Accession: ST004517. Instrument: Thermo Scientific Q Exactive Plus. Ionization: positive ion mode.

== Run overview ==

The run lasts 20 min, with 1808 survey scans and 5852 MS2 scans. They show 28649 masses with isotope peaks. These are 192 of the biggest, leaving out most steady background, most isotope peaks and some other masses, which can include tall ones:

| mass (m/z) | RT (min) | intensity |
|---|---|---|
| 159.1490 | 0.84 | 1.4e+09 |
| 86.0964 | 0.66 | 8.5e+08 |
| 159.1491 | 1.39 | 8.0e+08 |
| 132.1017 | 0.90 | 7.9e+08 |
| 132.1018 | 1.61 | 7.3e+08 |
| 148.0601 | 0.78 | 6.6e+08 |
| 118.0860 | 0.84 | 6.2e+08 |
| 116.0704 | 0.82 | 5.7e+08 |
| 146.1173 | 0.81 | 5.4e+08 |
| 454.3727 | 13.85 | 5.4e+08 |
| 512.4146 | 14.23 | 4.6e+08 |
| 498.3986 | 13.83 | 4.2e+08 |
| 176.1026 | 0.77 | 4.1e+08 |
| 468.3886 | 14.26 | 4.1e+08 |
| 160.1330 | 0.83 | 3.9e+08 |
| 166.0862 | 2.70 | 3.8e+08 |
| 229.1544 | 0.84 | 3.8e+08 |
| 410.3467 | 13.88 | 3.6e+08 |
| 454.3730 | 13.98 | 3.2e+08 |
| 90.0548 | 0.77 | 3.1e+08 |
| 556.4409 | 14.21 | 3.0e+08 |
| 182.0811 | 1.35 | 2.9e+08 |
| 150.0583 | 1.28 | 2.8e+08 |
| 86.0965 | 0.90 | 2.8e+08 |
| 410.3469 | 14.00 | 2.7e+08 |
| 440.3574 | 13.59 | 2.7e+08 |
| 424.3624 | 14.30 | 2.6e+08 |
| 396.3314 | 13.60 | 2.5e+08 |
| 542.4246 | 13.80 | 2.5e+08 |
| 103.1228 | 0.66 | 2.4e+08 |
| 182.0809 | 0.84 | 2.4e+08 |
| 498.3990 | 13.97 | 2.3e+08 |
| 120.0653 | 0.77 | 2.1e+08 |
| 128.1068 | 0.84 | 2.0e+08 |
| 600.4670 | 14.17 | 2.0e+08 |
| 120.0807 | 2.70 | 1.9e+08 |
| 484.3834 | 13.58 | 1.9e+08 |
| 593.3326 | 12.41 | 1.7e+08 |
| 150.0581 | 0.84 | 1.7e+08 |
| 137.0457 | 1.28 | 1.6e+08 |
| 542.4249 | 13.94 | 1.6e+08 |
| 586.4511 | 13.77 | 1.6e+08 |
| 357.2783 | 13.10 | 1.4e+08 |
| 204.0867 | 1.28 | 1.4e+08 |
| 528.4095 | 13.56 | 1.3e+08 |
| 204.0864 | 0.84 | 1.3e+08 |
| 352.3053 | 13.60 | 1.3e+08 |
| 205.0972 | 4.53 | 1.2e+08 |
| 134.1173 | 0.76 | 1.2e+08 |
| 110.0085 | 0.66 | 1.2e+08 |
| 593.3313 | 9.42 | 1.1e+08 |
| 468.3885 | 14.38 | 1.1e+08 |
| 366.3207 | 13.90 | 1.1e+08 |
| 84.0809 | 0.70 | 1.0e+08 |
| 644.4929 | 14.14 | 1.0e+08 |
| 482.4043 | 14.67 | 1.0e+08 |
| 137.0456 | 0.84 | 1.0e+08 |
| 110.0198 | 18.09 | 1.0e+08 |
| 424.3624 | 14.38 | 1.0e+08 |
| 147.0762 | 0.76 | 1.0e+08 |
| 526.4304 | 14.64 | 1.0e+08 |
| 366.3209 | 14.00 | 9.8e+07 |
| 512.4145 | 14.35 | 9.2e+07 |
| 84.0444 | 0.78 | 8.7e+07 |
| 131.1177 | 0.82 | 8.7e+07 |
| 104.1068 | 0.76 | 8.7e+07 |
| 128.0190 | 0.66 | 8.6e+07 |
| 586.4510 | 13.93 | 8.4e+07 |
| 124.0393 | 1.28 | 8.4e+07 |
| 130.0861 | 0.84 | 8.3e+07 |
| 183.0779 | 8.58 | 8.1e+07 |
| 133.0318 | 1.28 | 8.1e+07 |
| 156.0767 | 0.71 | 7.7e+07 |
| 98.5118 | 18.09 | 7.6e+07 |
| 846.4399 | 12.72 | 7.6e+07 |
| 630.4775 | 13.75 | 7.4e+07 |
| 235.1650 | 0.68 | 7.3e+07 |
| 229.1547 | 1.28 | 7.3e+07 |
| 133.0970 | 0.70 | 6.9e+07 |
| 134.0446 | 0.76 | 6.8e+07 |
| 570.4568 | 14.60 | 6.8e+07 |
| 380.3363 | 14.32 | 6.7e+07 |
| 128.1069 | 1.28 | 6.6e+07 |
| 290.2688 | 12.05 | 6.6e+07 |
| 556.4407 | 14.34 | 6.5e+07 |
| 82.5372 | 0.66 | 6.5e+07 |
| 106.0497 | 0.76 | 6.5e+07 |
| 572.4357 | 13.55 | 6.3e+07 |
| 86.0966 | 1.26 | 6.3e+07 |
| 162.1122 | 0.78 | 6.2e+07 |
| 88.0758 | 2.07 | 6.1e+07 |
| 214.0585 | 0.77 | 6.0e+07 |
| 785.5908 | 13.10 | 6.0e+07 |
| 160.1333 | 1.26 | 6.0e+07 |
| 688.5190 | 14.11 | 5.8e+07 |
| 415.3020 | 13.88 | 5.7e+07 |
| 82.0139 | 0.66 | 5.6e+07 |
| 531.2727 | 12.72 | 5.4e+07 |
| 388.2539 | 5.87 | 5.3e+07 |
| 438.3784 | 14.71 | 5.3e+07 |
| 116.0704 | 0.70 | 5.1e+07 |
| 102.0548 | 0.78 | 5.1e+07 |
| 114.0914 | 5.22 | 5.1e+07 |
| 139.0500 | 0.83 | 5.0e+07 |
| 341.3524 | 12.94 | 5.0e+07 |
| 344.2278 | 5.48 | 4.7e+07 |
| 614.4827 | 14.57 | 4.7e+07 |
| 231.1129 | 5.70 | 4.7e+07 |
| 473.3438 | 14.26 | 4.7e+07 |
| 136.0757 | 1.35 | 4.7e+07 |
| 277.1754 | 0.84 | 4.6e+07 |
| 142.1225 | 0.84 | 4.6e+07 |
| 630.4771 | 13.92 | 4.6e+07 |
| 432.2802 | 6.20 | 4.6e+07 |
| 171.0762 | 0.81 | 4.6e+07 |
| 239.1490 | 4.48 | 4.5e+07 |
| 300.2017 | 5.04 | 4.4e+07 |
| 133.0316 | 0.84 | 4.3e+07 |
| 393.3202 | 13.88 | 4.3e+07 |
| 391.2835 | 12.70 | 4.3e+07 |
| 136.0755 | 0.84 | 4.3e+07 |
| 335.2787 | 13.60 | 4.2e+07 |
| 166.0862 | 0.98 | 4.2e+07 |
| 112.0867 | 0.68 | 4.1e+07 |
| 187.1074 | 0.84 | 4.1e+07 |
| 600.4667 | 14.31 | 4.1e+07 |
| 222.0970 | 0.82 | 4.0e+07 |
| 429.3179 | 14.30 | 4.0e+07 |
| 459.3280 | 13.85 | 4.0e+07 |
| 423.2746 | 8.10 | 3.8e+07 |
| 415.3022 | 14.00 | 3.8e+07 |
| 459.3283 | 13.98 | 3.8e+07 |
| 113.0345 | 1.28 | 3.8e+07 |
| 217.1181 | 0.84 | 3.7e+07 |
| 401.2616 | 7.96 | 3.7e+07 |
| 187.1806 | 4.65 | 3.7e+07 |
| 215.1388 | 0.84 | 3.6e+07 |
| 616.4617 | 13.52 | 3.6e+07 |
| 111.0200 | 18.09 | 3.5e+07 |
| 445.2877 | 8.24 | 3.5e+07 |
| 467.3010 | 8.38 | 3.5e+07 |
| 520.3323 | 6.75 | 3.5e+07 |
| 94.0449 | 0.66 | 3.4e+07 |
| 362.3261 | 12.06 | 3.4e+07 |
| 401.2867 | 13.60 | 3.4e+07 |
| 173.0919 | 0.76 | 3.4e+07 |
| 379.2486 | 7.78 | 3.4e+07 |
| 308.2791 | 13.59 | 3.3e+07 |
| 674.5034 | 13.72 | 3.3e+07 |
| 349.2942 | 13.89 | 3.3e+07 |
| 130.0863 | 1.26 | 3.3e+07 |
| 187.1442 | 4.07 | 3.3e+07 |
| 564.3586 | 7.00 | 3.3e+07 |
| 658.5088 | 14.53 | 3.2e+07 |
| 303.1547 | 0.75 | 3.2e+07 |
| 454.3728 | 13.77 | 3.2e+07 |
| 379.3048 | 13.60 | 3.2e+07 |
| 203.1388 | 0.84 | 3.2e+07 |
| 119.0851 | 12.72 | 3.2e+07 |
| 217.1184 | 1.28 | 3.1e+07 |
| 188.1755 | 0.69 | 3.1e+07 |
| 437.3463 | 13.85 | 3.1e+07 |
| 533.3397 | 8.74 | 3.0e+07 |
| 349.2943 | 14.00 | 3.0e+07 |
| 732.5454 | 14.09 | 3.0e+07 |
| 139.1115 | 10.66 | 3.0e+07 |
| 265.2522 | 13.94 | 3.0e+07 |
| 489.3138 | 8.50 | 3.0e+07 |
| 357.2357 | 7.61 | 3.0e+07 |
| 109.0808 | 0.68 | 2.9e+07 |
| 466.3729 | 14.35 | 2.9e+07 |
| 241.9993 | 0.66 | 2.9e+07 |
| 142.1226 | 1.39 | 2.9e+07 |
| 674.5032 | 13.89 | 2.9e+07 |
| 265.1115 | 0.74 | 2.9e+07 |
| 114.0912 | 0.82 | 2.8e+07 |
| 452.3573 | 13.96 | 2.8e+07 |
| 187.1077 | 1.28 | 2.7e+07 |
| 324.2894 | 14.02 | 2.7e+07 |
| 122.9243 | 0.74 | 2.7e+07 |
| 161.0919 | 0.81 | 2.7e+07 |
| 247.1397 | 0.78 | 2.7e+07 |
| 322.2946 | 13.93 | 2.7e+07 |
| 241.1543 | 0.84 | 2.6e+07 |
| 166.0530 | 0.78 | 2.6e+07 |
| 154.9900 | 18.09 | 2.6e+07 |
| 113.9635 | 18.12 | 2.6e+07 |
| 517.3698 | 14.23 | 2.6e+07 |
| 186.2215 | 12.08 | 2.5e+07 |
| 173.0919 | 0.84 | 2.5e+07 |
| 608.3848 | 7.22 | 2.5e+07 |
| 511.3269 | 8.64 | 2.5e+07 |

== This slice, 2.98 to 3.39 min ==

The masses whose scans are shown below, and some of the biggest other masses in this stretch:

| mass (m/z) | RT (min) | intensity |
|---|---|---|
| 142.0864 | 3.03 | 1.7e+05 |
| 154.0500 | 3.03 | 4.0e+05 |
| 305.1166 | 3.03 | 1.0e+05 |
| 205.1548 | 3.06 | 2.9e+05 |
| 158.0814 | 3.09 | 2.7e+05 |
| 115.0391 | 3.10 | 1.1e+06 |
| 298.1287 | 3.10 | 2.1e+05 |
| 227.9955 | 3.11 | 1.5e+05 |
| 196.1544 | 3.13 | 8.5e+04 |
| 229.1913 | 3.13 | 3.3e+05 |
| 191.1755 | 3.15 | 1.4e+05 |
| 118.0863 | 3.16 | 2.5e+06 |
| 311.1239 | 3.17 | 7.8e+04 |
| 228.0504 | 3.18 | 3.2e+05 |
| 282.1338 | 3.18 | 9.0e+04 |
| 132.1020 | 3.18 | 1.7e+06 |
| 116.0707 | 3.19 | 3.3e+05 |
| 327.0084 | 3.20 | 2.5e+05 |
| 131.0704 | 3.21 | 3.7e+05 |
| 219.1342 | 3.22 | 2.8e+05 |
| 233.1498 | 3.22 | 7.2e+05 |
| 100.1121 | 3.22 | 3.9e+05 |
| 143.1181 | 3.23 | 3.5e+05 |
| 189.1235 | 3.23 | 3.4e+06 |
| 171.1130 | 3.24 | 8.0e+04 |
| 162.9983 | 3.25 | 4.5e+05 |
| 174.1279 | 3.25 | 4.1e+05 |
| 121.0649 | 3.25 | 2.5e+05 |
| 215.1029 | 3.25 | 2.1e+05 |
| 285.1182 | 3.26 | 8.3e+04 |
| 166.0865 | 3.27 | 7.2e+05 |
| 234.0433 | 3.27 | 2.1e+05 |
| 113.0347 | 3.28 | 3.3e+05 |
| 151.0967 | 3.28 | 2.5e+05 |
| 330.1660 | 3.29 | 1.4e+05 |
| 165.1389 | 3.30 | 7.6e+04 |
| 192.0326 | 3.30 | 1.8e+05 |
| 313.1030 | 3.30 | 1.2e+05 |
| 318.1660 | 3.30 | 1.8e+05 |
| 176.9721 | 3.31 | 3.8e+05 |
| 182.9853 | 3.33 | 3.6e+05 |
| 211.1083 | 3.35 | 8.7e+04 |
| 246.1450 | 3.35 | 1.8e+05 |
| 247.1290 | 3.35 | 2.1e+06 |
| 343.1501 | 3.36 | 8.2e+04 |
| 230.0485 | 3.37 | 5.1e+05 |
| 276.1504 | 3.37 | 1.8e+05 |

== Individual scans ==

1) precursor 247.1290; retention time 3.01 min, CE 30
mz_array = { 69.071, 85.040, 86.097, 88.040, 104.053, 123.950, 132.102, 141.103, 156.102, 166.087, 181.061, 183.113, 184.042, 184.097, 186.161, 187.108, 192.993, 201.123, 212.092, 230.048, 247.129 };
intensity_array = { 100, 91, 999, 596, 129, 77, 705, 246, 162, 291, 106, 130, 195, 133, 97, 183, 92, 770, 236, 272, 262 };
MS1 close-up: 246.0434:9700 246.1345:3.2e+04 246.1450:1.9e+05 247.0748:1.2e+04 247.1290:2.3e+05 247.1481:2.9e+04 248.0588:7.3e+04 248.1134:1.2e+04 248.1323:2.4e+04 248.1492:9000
Tentative: aspartylleucine (C10H18N2O5, [M+H]+), CC(C)CC(NC(=O)C(N)CC(=O)O)C(=O)O, or a close isomer.
Assigned peaks:
  247.129 C10H19N2O5+ (precursor)
  212.092 C10H14NO4+
  201.123 C9H17N2O3+
  187.108 C8H15N2O3+
  184.097 C9H14NO3+
  183.113 C9H15N2O2+
  166.087 C9H12NO2+
  156.102 C8H14NO2+
  141.103 C7H13N2O+
  132.102 C6H14NO2+
  88.040 C3H6NO2+
  86.097 C5H12N+
  85.040 C3H5N2O+
  69.071 C5H9+

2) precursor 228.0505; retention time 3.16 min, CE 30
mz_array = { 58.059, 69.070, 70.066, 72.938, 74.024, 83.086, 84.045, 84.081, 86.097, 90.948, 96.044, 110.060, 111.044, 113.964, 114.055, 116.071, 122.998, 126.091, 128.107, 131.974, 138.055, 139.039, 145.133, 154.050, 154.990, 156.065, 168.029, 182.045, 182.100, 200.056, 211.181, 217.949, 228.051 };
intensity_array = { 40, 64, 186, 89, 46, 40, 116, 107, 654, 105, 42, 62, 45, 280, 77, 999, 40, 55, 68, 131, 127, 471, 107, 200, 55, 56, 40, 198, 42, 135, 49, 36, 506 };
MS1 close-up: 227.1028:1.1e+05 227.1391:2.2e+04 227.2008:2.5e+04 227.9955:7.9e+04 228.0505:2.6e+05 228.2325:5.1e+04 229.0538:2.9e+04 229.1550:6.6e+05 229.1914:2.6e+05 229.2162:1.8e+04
Composition C9H10NO6+; not identified further.

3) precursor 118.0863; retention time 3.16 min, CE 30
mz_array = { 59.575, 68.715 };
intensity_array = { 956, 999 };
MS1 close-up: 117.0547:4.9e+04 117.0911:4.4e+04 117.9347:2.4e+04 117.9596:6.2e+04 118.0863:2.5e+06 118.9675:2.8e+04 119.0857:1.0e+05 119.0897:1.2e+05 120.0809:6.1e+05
Composition C5H12NO2+; not identified further. This scan alone may not settle the call. Some main peaks are unassigned, so the spectrum may be mixed.

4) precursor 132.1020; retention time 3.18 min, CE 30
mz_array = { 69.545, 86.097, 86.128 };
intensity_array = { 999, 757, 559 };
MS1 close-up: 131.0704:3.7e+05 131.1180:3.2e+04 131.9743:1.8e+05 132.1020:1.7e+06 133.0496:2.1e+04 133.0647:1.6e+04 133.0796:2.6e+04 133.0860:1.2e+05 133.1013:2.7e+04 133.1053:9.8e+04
Composition C6H14NO2+; not identified further. This scan alone may not settle the call. Some main peaks are unassigned, so the spectrum may be mixed.

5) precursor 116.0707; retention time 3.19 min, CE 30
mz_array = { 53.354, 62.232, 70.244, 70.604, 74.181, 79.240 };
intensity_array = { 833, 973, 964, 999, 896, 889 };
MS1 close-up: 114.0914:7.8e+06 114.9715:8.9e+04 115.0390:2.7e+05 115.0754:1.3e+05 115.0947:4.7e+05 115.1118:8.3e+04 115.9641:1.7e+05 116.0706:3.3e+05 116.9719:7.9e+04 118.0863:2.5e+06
Ion formula probably C5H10NO2+. This scan alone may not settle the call. Some main peaks are unassigned, so the spectrum may be mixed.

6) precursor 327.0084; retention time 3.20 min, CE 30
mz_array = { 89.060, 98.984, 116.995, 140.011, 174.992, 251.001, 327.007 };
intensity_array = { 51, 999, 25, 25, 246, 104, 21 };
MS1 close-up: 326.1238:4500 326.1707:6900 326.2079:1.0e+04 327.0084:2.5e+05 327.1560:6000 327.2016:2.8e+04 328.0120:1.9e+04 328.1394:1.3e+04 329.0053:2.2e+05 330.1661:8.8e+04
Ion formula probably C9H19Cl3O4P+. Estimated probability 0.80.
Chance of each structure for C9H18Cl3O4P [M+H]+:
  Tris(2-chloropropyl) phosphate, CC(Cl)COP(=O)(OCC(C)Cl)OCC(C)Cl 0.19
  Tris(1-chloro-2-propyl)phosphate, CC(CCl)OP(=O)(OC(C)CCl)OC(C)CCl 0.17
  bis(1-chloropropan-2-yl) 2-chloropropyl phosphate, CC(Cl)COP(=O)(OC(C)CCl)OC(C)CCl 0.06
  1-chloropropan-2-yl bis(2-chloropropyl) phosphate, CC(Cl)COP(=O)(OCC(C)Cl)OC(C)CCl 0.04
  Tris(3-chloropropyl) phosphate, O=P(OCCCCl)(OCCCCl)OCCCCl 0.04
  other 0.50

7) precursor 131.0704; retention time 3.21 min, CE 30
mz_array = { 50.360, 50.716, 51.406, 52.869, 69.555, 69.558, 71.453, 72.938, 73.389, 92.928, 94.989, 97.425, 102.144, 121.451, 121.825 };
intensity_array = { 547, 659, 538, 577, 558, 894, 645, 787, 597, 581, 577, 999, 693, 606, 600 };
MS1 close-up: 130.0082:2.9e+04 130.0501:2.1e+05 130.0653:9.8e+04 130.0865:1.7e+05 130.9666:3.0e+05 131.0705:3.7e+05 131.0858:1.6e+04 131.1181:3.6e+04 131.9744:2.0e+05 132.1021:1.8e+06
Ion formula probably C6H11O3+. Some main peaks are unassigned, so the spectrum may be mixed. The spectrum may be mixed.

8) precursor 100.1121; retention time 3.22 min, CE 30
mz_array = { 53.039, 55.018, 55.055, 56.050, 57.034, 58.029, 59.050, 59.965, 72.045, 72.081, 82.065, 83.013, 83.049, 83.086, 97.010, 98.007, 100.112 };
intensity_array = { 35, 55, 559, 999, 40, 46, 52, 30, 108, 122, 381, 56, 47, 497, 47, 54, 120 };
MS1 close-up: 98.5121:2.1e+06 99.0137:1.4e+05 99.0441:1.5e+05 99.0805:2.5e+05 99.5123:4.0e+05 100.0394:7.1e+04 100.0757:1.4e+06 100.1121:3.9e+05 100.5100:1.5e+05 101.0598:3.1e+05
C6H14N+; most likely C6H13N as [M+H]+. No structure assigned. Estimated probability 0.97.
Assigned peaks:
  100.112 C6H14N+ (precursor)
  83.086 C6H11+
  72.081 C4H10N+
  56.050 C3H6N+
  55.055 C4H7+
Chance of each structure for C6H13N [M+H]+:
  Cyclohexylamine, NC1CCCCC1 0.44
  other 0.56

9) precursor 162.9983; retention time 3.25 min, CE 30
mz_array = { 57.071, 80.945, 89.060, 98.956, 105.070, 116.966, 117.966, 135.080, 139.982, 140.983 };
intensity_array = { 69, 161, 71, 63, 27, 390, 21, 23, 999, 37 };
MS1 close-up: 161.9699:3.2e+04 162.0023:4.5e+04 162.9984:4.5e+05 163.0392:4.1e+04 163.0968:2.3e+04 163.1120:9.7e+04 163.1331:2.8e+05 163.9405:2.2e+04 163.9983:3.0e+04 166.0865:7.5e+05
Likely inorganic or metal-containing ion. Estimated probability 0.80. The spectrum may be mixed.

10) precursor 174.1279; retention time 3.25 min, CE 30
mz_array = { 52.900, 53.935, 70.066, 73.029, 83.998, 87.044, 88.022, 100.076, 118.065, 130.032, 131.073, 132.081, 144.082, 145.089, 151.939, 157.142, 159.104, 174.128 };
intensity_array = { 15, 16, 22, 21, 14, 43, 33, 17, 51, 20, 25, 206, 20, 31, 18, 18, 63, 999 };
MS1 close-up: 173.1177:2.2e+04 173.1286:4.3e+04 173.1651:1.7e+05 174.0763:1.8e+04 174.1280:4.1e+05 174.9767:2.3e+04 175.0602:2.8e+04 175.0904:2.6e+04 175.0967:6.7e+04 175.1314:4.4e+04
Likely 2,2,4-Trimethyl-1,2-dihydroquinoline, CC1=CC(C)(C)Nc2ccccc21 (C12H15N, [M+H]+). Estimated probability 0.82. Likely class: Quinolines and derivatives. This scan alone may not settle the call.
Assigned peaks:
  174.128 C12H16N+ (precursor)
  159.104 C11H13N+•
  145.089 C10H11N+•
  144.082 C10H10N+
  132.081 C9H10N+
  131.073 C9H9N+•
  118.065 C8H8N+
  70.066 C4H8N+
Chance of each structure for C12H15N [M+H]+:
  2,2,4-Trimethyl-1,2-dihydroquinoline, CC1=CC(C)(C)Nc2ccccc21 0.82
  other 0.18

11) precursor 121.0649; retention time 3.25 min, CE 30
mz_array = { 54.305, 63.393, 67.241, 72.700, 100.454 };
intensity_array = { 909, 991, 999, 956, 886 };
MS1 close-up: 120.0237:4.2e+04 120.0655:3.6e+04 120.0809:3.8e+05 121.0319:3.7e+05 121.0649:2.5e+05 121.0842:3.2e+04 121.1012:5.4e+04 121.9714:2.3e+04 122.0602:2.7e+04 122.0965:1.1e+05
Ion formula probably C8H9O+. May be an in-source fragment. Some main peaks are unassigned, so the spectrum may be mixed. The spectrum may be mixed.

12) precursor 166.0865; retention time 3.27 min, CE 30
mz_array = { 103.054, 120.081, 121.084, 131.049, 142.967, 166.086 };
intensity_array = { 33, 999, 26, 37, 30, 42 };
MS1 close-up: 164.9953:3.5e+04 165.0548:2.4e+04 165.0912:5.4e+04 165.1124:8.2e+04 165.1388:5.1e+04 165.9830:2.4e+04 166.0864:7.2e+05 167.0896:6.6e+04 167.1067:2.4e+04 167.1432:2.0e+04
[M+H]+ of C9H11NO2: Phenylalanine, NC(Cc1ccccc1)C(=O)O. Estimated probability 0.93. Likely class: Carboxylic acids and derivatives.
Assigned peaks:
  166.086 C9H12NO2+ (precursor)
  120.081 C8H10N+ phenylalanine immonium
Chance of each structure for C9H11NO2 [M+H]+:
  Phenylalanine, NC(Cc1ccccc1)C(=O)O 0.93
  other 0.07

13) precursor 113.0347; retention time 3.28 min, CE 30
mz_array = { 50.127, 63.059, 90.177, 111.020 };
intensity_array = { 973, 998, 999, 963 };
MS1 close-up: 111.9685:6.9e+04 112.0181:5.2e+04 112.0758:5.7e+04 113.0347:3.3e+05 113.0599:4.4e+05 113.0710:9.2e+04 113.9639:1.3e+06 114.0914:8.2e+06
Ion formula probably C4H5N2O2+. This scan alone may not settle the call. Some main peaks are unassigned, so the spectrum may be mixed. The spectrum may be mixed.

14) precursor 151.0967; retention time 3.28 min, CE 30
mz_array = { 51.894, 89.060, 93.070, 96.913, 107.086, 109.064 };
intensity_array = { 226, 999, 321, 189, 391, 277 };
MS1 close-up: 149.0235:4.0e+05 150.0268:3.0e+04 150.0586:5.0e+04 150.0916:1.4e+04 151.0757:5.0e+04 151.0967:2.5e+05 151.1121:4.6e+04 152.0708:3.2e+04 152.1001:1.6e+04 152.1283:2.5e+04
Tentatively Triethylene glycol, OCCOCCOCCO or a related isomer (C6H14O4, [M+H]+). Some main peaks are unassigned, so the spectrum may be mixed.

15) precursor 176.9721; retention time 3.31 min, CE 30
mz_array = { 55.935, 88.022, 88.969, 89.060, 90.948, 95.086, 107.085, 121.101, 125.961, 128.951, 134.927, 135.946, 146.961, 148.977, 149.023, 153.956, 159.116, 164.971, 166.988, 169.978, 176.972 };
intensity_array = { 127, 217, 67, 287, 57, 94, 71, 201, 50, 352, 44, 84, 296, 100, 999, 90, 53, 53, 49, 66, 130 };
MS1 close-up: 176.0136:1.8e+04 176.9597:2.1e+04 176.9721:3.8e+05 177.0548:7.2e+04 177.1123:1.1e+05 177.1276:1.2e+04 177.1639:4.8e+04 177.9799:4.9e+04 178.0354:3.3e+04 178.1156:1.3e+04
Likely inorganic or metal-containing ion. Estimated probability 0.80.

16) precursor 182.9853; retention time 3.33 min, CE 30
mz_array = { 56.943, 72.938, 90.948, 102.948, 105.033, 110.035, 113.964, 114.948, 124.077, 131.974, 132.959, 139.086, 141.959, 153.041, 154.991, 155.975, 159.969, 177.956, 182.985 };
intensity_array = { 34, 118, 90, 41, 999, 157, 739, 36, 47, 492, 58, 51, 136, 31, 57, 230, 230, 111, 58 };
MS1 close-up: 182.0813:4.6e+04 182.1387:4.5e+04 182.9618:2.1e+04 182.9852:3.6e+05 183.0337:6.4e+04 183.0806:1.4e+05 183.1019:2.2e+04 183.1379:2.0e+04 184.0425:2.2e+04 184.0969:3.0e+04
Likely inorganic or metal-containing ion. Estimated probability 0.80.

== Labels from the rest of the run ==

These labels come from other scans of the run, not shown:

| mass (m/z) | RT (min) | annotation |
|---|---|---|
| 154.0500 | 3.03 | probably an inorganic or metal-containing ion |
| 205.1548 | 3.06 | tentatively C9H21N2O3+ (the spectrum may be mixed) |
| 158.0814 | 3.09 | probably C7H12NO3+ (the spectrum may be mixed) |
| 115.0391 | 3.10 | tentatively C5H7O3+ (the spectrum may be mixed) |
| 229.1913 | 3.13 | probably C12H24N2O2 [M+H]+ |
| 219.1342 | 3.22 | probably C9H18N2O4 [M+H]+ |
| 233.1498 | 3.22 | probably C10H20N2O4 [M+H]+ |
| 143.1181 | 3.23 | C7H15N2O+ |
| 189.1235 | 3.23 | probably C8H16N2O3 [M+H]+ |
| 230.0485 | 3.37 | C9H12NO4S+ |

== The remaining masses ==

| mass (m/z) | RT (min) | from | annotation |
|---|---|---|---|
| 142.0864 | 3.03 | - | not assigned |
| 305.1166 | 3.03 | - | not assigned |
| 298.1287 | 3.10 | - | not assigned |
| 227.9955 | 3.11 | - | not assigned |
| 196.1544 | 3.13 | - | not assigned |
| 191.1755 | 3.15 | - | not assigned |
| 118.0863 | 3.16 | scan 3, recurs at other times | probably C5H12NO2+ (the spectrum may be mixed) (perhaps background, or a peak's tail) |
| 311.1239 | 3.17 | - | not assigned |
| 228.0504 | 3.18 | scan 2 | probably C9H10NO6+ |
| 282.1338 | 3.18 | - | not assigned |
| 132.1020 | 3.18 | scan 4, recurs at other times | probably C6H14NO2+ (the spectrum may be mixed) (perhaps background, or a peak's tail) |
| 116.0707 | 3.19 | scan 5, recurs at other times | tentatively C5H10NO2+ (the spectrum may be mixed) (perhaps background, or a peak's tail) |
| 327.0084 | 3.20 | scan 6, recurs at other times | tentatively C9H19Cl3O4P+ (perhaps background, or a peak's tail) |
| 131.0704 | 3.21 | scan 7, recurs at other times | tentatively C6H11O3+ (the spectrum may be mixed) (perhaps background, or a peak's tail) |
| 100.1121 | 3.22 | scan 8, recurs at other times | probably C6H13N [M+H]+ (perhaps background, or a peak's tail) |
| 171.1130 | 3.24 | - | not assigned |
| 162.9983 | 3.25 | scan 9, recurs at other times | probably an inorganic or metal-containing ion (perhaps background, or a peak's tail) |
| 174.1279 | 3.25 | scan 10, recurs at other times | likely 2,2,4-Trimethyl-1,2-dihydroquinoline, C12H15N [M+H]+, usually a lab contaminant (perhaps background, or a peak's tail) |
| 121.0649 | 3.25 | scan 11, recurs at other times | tentatively C8H9O+ (the spectrum may be mixed) (perhaps background, or a peak's tail) |
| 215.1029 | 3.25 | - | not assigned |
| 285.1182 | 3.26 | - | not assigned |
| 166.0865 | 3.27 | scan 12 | Phenylalanine, C9H11NO2 [M+H]+ |
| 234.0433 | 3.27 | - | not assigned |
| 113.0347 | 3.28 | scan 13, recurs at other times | tentatively C4H5N2O2+ (the spectrum may be mixed) (perhaps background, or a peak's tail) |
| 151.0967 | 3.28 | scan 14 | tentatively Triethylene glycol or an isomer, C6H14O4 [M+H]+ (the spectrum may be mixed), usually a lab contaminant |
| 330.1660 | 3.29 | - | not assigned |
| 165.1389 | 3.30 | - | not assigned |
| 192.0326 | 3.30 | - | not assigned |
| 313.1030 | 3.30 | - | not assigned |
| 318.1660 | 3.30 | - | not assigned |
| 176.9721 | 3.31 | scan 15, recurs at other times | probably an inorganic or metal-containing ion (perhaps background, or a peak's tail) |
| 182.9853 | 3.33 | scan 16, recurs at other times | probably an inorganic or metal-containing ion (perhaps background, or a peak's tail) |
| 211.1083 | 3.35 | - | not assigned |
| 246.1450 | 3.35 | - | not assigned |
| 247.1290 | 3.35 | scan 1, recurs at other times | tentatively aspartylleucine or an isomer, C10H18N2O5 [M+H]+ (perhaps background, or a peak's tail) |
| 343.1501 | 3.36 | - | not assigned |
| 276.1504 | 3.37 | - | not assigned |